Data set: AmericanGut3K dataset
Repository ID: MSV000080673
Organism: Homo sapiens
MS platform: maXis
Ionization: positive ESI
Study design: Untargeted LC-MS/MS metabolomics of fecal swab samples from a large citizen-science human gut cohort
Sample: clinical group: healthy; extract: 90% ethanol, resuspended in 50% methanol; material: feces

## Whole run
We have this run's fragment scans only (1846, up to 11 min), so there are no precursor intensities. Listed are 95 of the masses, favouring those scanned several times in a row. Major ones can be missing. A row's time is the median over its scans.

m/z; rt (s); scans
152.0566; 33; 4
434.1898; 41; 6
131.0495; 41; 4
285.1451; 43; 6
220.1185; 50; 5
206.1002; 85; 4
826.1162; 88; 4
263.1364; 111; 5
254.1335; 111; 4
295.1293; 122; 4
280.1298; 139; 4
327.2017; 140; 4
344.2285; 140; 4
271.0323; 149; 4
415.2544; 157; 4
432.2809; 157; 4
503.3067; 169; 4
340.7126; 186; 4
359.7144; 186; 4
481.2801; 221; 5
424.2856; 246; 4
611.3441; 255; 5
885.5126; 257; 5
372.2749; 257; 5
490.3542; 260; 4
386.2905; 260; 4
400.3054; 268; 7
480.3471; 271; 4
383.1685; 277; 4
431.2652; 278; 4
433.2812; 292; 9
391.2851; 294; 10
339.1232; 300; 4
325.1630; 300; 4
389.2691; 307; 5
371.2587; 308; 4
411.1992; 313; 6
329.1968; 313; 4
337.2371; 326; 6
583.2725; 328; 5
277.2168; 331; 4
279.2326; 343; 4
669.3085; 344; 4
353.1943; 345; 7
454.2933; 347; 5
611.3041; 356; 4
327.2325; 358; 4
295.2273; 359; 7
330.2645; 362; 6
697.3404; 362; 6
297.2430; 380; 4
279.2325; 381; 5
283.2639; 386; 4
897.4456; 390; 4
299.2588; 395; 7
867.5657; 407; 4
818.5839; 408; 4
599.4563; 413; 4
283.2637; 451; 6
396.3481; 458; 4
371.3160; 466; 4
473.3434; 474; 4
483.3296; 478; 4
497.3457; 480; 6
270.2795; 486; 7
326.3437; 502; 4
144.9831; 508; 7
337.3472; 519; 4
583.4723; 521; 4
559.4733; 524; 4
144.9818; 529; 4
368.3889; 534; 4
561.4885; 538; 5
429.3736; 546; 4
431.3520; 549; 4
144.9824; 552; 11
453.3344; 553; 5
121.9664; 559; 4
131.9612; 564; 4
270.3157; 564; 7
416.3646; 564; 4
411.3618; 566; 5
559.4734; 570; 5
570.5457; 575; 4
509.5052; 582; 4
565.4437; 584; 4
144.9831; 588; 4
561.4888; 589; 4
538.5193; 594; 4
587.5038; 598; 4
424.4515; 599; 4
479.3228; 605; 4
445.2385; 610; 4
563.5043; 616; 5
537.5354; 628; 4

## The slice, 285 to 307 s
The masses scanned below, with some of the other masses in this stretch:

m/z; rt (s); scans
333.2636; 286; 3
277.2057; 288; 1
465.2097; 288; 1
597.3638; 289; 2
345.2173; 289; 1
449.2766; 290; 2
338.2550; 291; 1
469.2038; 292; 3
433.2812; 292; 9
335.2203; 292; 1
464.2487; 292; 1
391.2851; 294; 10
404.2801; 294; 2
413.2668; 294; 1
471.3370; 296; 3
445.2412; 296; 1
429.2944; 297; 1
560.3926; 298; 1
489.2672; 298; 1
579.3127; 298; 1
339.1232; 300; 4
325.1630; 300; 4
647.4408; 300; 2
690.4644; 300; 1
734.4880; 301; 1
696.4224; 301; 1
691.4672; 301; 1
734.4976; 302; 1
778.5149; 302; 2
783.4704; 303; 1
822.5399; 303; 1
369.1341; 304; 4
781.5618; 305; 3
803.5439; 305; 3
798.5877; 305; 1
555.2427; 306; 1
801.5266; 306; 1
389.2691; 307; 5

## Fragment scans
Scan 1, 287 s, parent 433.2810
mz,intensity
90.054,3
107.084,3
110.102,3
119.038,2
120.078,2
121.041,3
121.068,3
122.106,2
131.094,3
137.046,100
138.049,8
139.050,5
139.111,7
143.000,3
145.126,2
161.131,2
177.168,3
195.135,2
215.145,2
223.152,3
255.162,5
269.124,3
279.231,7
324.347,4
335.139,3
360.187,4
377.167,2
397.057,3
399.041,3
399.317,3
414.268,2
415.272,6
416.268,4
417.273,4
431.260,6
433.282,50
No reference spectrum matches. Ranked ion formulas (unconfirmed): C23H37N4O4+, score 0.21.

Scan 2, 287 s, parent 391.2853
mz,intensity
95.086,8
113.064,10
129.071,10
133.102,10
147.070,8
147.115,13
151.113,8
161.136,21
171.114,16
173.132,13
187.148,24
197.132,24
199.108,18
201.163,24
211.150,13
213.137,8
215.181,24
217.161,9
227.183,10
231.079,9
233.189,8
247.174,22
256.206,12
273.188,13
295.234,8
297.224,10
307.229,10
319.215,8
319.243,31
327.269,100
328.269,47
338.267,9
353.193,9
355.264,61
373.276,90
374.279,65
Composition C24H39O4+; not identified further.
Assigned peaks:
  373.276: C24H37O3+ loss of H2O
  355.264: C24H35O2+ loss of 2 H2O
  327.269: C23H35O+ loss of CH2O2 + H2O
  319.243: C24H31+
  307.229: C19H31O3+ loss of C5H8O
  297.224: C21H29O+
  215.181: C16H23+ loss of C8H16O4
  211.150: C16H19+
  197.132: C15H17+
  151.113: C10H15O+
  133.102: C10H13+
  129.071: C10H9+
  95.086: C7H11+

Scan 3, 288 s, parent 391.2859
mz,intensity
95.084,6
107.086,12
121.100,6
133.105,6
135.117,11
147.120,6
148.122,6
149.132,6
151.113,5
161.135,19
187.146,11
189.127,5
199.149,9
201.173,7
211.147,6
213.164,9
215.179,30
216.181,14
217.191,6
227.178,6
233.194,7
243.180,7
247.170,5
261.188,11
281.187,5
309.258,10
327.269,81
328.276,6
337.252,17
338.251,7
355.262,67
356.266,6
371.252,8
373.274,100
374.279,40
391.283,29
Composition C24H39O4+; not identified further. This scan alone may not settle the call.
Assigned peaks:
  391.283: C24H39O4+ (precursor)
  373.274: C24H37O3+ loss of H2O
  327.269: C23H35O+ loss of CH2O2 + H2O
  309.258: C23H33+
  247.170: C16H23O2+ loss of C8H16O2
  213.164: C16H21+ loss of C8H18O4
  199.149: C15H19+ loss of C9H20O4
  151.113: C10H15O+
  149.132: C11H17+
  135.117: C10H15+
  107.086: C8H11+

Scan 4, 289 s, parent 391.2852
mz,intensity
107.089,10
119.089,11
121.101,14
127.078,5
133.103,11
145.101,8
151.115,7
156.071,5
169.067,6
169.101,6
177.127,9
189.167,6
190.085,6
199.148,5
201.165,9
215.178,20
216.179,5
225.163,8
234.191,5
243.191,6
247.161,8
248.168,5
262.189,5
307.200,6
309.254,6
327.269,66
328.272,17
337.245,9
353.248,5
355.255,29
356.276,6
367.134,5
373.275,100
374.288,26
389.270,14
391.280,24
Composition C24H39O4+; not identified further.
Assigned peaks:
  373.275: C24H37O3+ loss of H2O
  327.269: C23H35O+ loss of CH2O2 + H2O
  201.165: C15H21+ loss of C9H18O4
  199.148: C15H19+ loss of C9H20O4
  145.101: C11H13+
  121.101: C9H13+

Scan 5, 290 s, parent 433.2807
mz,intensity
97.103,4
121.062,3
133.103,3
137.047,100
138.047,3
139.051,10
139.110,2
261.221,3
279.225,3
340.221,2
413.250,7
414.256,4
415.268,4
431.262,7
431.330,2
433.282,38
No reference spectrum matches. Ranked ion formulas (unconfirmed): C23H37N4O4+, score 0.11. By mass alone: 139.051 C6H7N2O2+.

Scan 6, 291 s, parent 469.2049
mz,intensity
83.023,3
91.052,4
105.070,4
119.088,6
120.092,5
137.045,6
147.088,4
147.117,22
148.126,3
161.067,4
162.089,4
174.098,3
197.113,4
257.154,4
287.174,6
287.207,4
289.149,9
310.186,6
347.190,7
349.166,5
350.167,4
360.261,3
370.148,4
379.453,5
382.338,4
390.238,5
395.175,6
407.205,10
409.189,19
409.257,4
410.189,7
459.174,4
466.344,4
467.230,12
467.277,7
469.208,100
Tentative composition C21H34NaO10+.

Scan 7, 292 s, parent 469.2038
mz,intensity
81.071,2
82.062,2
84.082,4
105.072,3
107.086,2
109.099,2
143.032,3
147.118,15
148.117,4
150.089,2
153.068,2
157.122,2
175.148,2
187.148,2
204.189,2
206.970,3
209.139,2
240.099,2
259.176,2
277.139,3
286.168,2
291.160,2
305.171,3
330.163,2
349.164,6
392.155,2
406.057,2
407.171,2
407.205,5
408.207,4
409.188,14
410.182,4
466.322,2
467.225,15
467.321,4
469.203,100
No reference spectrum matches. No confident formula. By mass alone: 147.118 C11H15+, 107.086 C8H11+, 84.082 C5H10N+. Often a marker: 84.082 (lysine or pipecolate immonium); isomers are possible.

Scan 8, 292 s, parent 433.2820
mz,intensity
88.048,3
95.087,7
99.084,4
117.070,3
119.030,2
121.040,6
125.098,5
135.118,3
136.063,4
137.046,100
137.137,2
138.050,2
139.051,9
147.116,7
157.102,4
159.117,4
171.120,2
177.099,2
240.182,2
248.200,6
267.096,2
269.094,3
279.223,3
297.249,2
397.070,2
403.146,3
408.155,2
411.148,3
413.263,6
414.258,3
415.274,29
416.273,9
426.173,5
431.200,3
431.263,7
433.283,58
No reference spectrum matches. Ranked ion formulas (unconfirmed): C23H37N4O4+, score 0.46. Losses from the precursor: H2O to 415.274.

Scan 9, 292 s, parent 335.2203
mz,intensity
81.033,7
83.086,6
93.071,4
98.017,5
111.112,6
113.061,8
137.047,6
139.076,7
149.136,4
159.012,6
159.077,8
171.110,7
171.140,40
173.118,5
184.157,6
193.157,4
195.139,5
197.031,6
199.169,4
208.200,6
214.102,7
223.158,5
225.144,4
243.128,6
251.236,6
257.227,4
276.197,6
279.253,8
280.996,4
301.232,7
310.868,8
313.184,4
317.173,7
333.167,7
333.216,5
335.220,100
Tentative composition C18H32NaO4+. This scan alone may not settle the call.

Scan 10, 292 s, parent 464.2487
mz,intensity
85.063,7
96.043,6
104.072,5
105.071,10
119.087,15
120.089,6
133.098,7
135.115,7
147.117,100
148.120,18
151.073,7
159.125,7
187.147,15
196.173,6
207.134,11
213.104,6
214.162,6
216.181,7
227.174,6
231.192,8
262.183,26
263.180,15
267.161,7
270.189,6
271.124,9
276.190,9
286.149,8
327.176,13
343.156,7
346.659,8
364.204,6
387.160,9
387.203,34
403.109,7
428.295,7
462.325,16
Tentative composition C21H38NO10+. This scan alone may not settle the call.
Assigned peaks:
  387.203: C19H31O8+ loss of C2H7NO2
  267.161: C15H23O4+ loss of C6H15NO6
  147.117: C11H15+
  119.087: C9H11+
  105.071: C8H9+

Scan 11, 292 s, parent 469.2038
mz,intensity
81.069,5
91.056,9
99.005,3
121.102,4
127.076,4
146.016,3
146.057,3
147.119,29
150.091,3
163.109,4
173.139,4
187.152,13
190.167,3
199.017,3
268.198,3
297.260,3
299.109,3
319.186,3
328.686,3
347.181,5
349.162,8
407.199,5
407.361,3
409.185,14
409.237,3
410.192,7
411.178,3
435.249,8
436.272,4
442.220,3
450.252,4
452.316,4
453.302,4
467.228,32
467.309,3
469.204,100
Tentative composition C21H34NaO10+. This scan alone may not settle the call.

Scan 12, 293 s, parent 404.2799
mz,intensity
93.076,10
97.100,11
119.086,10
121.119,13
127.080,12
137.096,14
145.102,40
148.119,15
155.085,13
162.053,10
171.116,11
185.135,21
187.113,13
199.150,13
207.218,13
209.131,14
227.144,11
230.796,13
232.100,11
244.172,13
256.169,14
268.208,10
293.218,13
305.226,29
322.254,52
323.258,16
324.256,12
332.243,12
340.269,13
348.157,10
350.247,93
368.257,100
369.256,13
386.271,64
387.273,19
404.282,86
Composition C24H38NO4+; not identified further.

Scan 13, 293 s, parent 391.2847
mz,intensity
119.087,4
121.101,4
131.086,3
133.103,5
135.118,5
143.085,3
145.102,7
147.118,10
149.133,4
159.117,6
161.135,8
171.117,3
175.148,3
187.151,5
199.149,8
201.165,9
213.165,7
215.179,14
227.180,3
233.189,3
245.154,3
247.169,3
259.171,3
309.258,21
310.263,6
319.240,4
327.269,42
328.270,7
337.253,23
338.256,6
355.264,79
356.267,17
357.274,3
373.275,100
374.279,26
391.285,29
Tentative: 12-Ketolithocholic acid (C24H38O4, [M+H]+), CC(CCC(=O)O)C1CCC2C3CCC4CC(O)CCC4(C)C3CC(=O)C12C, or a close isomer. Class: Lipids and lipid-like molecules / Steroids and steroid derivatives.
Assigned peaks:
  391.285: C24H39O4+ (precursor)
  373.275: C24H37O3+ loss of H2O
  355.264: C24H35O2+ loss of 2 H2O
  337.253: C24H33O+ loss of 3 H2O
  327.269: C23H35O+ loss of CH2O2 + H2O
  309.258: C23H33+
  259.171: C17H23O2+ loss of C7H16O2
  245.154: C16H21O2+ loss of C8H18O2
  227.180: C17H23+ loss of C7H16O4
  213.165: C16H21+ loss of C8H18O4
  201.165: C15H21+ loss of C9H18O4
  199.149: C15H19+ loss of C9H20O4
  175.148: C13H19+
  171.117: C13H15+
  159.117: C12H15+
  149.133: C11H17+
  147.118: C11H15+
  145.102: C11H13+
  135.118: C10H15+
  133.103: C10H13+
  131.086: C10H11+
  121.101: C9H13+
  119.087: C9H11+

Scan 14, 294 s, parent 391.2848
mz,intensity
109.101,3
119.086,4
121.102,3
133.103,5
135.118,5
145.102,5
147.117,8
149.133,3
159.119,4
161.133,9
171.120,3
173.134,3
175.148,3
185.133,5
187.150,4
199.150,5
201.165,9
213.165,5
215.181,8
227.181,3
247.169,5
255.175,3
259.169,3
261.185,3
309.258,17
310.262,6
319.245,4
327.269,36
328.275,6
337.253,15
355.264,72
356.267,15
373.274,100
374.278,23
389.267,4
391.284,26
[M+H]+ of C24H38O4. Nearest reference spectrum 12-Ketolithocholic acid, C12CC(=O)C3(C)C(C(C)CCC(=O)O)CCC3C1CCC1CC(O)CCC12C; the fit is partial, so an isomer is as likely. (Lipids and lipid-like molecules > Steroids and steroid derivatives).
Assigned peaks:
  391.284: C24H39O4+ (precursor)
  373.274: C24H37O3+ loss of H2O
  355.264: C24H35O2+ loss of 2 H2O
  337.253: C24H33O+ loss of 3 H2O
  327.269: C23H35O+ loss of CH2O2 + H2O
  319.245: C24H31+
  309.258: C23H33+
  261.185: C17H25O2+ loss of C7H14O2
  227.181: C17H23+ loss of C7H16O4
  215.181: C16H23+ loss of C8H16O4
  213.165: C16H21+ loss of C8H18O4
  201.165: C15H21+ loss of C9H18O4
  199.150: C15H19+ loss of C9H20O4
  187.150: C14H19+
  185.133: C14H17+
  175.148: C13H19+
  173.134: C13H17+
  161.133: C12H17+
  149.133: C11H17+
  147.117: C11H15+
  145.102: C11H13+
  135.118: C10H15+
  133.103: C10H13+
  121.102: C9H13+
  119.086: C9H11+
  109.101: C8H13+

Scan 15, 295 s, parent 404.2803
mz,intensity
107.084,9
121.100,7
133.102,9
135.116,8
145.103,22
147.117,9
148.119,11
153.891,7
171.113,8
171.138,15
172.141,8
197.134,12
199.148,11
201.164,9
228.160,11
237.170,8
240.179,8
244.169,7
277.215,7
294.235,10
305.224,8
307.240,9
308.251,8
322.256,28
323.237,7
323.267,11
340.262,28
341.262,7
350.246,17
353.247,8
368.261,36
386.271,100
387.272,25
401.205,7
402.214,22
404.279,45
Composition C24H38NO4+; not identified further.
Assigned peaks:
  404.279: C24H38NO4+ (precursor)
  386.271: C24H36NO3+ loss of H2O
  368.261: C24H34NO2+ loss of 2 H2O
  350.246: C21H34O4+•
  323.237: C23H31O+
  294.235: C22H30+•
  228.160: C12H22NO3+ loss of C12H16O
  199.148: C15H19+
  197.134: C15H17+
  171.138: C10H19O2+
  147.117: C11H15+
  145.103: C11H13+
  133.102: C10H13+
Ranked candidates for C24H37NO4 [M+H]+:
  CC(CCC(=O)O)C1CCC2C3CCC4CC(=O)CCC4(C)C3CC(=O)NC12C (0.07)
  Flavichalasine G, CC1=CC2C=C(C)C(C)C3C(CC(C)C)NC(=O)C23C(=O)CCC(O)C(O)CC1 (0.03)
  other (0.90)

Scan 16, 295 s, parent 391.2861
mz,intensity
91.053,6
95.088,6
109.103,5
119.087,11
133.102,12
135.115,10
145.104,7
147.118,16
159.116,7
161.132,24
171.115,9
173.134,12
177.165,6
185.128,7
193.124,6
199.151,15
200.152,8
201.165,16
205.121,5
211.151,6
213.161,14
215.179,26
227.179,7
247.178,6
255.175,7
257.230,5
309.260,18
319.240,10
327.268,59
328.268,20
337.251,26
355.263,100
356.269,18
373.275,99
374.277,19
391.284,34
Composition C24H39O4+; not identified further. Class: Steroids and steroid derivatives. This scan alone may not settle the call.
Assigned peaks:
  391.284: C24H39O4+ (precursor)
  373.275: C24H37O3+ loss of H2O
  355.263: C24H35O2+ loss of 2 H2O
  309.260: C23H33+
  227.179: C17H23+ loss of C7H16O4
  201.165: C15H21+ loss of C9H18O4
  193.124: C12H17O2+ loss of C12H22O2
  177.165: C13H21+
  173.134: C13H17+
  161.132: C12H17+
  147.118: C11H15+
  133.102: C10H13+
Ranked candidates for C24H38O4 [M+H]+:
  CC(CCC(=O)O)C1CCC2C3CC(=O)C4CC(O)CCC4(C)C3CCC12C (0.05)
  12-Ketolithocholic acid, CC(CCC(=O)O)C1CCC2C3CCC4CC(O)CCC4(C)C3CC(=O)C12C (0.04)
  3beta-Hydroxy-11-oxo-5beta-cholan-24-oic Acid, CC(CCC(=O)O)C1CCC2C3CCC4CC(O)CCC4(C)C3C(=O)CC12C (0.04)
  1alpha-Hydroxy-3-oxo-5beta-cholan-24-oic Acid, CC(CCC(=O)O)C1CCC2C3CCC4CC(=O)CC(O)C4(C)C3CCC12C (0.04)
  3a,7k-chenodeoxy-cholic-acid, CC(CCC(=O)O)C1CCC2C3C(=O)CC4CC(O)CCC4(C)C3CCC12C (0.03)
  other (0.80)

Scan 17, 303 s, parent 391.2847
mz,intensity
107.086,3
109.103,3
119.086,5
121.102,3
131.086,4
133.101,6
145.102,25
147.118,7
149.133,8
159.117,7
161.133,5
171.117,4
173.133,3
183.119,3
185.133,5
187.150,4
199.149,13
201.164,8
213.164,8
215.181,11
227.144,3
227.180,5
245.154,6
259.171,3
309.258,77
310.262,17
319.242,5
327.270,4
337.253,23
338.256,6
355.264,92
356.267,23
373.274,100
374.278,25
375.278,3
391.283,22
[M+H]+, C24H38O4, CC(CCC(=O)O)C1CCC2C3CCC4CC(O)CCC4(C)C3CC(=O)C12C, 12-Ketolithocholic acid [level 2]. Class: Steroids and steroid derivatives.
Assigned peaks:
  391.283: C24H39O4+ (precursor)
  373.274: C24H37O3+ loss of H2O
  355.264: C24H35O2+ loss of 2 H2O
  337.253: C24H33O+ loss of 3 H2O
  327.270: C23H35O+ loss of CH2O2 + H2O
  319.242: C24H31+
  309.258: C23H33+
  259.171: C17H23O2+ loss of C7H16O2
  245.154: C16H21O2+ loss of C8H18O2
  227.180: C17H23+ loss of C7H16O4
  215.181: C16H23+ loss of C8H16O4
  213.164: C16H21+ loss of C8H18O4
  201.164: C15H21+ loss of C9H18O4
  199.149: C15H19+ loss of C9H20O4
  187.150: C14H19+
  185.133: C14H17+
  173.133: C13H17+
  171.117: C13H15+
  161.133: C12H17+
  159.117: C12H15+
  149.133: C11H17+
  147.118: C11H15+
  145.102: C11H13+
  133.101: C10H13+
  131.086: C10H11+
  121.102: C9H13+
  119.086: C9H11+
  107.086: C8H11+

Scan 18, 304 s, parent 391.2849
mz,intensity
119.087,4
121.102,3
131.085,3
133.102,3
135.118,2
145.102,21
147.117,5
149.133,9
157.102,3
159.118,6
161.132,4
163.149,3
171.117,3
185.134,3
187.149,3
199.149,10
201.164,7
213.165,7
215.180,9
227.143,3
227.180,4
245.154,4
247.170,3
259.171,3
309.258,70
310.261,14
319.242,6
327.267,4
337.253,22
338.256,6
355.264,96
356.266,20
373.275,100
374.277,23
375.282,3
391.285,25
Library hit: 12-Ketolithocholic acid; C24H38O4; [M+H]+; CC(CCC(=O)O)C1CCC2C3CCC4CC(O)CCC4(C)C3CC(=O)C12C. Class: Steroids and steroid derivatives.
Assigned peaks:
  391.285: C24H39O4+ (precursor)
  373.275: C24H37O3+ loss of H2O
  355.264: C24H35O2+ loss of 2 H2O
  337.253: C24H33O+ loss of 3 H2O
  319.242: C24H31+
  309.258: C23H33+
  259.171: C17H23O2+ loss of C7H16O2
  247.170: C16H23O2+ loss of C8H16O2
  245.154: C16H21O2+ loss of C8H18O2
  227.180: C17H23+ loss of C7H16O4
  215.180: C16H23+ loss of C8H16O4
  213.165: C16H21+ loss of C8H18O4
  201.164: C15H21+ loss of C9H18O4
  199.149: C15H19+ loss of C9H20O4
  163.149: C12H19+
  161.132: C12H17+
  149.133: C11H17+
  145.102: C11H13+

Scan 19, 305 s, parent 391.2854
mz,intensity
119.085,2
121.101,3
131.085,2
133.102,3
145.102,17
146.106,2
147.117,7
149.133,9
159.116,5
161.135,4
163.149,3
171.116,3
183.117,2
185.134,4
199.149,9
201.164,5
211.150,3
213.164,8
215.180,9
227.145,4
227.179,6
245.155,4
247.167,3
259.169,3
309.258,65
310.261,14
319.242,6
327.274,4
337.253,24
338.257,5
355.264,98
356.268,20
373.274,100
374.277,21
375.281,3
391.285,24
Neutral formula C24H38O4 ([M+H]+); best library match 12-Ketolithocholic acid, SMILES O=C(O)CCC(C)C1CCC2C3CCC4CC(O)CCC4(C)C3CC(=O)C12C. Belongs to Steroids and steroid derivatives.
Assigned peaks:
  391.285: C24H39O4+ (precursor)
  373.274: C24H37O3+ loss of H2O
  355.264: C24H35O2+ loss of 2 H2O
  337.253: C24H33O+ loss of 3 H2O
  319.242: C24H31+
  309.258: C23H33+
  259.169: C17H23O2+ loss of C7H16O2
  245.155: C16H21O2+ loss of C8H18O2
  215.180: C16H23+ loss of C8H16O4
  213.164: C16H21+ loss of C8H18O4
  201.164: C15H21+ loss of C9H18O4
  199.149: C15H19+ loss of C9H20O4
  163.149: C12H19+
  149.133: C11H17+
  145.102: C11H13+

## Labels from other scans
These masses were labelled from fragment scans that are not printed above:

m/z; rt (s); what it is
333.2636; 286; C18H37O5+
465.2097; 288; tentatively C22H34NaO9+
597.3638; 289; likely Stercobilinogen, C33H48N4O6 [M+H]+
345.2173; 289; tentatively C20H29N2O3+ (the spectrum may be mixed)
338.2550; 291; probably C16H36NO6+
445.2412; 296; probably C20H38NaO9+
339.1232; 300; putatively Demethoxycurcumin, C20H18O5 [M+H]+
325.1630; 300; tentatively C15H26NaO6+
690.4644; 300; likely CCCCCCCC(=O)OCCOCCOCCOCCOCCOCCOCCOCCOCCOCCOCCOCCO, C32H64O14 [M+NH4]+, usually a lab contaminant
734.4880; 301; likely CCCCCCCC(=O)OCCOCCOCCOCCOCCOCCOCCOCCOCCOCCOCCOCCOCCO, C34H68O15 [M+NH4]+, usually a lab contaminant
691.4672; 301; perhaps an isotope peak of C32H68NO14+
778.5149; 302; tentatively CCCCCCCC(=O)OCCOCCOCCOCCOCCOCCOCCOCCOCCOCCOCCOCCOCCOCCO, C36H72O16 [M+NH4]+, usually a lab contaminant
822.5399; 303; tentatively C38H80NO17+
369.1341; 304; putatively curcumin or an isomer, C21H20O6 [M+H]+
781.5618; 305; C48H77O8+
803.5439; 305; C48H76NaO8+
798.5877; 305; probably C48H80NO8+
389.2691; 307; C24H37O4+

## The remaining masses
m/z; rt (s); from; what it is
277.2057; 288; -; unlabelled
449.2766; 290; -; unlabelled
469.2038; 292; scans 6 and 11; tentatively C21H34NaO10+
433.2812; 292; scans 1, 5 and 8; unlabelled
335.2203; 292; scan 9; tentatively C18H32NaO4+
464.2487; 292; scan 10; tentatively C21H38NO10+
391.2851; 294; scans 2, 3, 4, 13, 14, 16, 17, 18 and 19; putatively 12-Ketolithocholic acid, C24H38O4 [M+H]+
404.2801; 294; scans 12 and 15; probably C24H38NO4+
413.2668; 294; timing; probably [M+Na]+ of the molecule that gives 391.2851 (putatively 12-Ketolithocholic acid)
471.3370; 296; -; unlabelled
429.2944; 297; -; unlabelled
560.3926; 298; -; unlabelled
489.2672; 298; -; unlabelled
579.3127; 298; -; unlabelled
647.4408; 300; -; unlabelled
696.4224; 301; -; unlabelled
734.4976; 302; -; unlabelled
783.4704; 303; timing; probably [M+Na]+ of the molecule that gives 778.5149 (C36H72O16), usually a lab contaminant
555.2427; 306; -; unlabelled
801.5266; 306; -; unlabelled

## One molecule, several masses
- At 294 s, 2 masses probably come from one molecule, putatively 12-Ketolithocholic acid (C24H38O4): 391.2851 [M+H]+ and 413.2668 [M+Na]+.
- At 302 s, 2 masses probably come from one molecule, tentatively CCCCCCCC(=O)OCCOCCOCCOCCOCCOCCOCCOCCOCCOCCOCCOCCOCCOCCO (C36H72O16), usually a lab contaminant: 778.5149 [M+NH4]+ and 783.4704 [M+Na]+.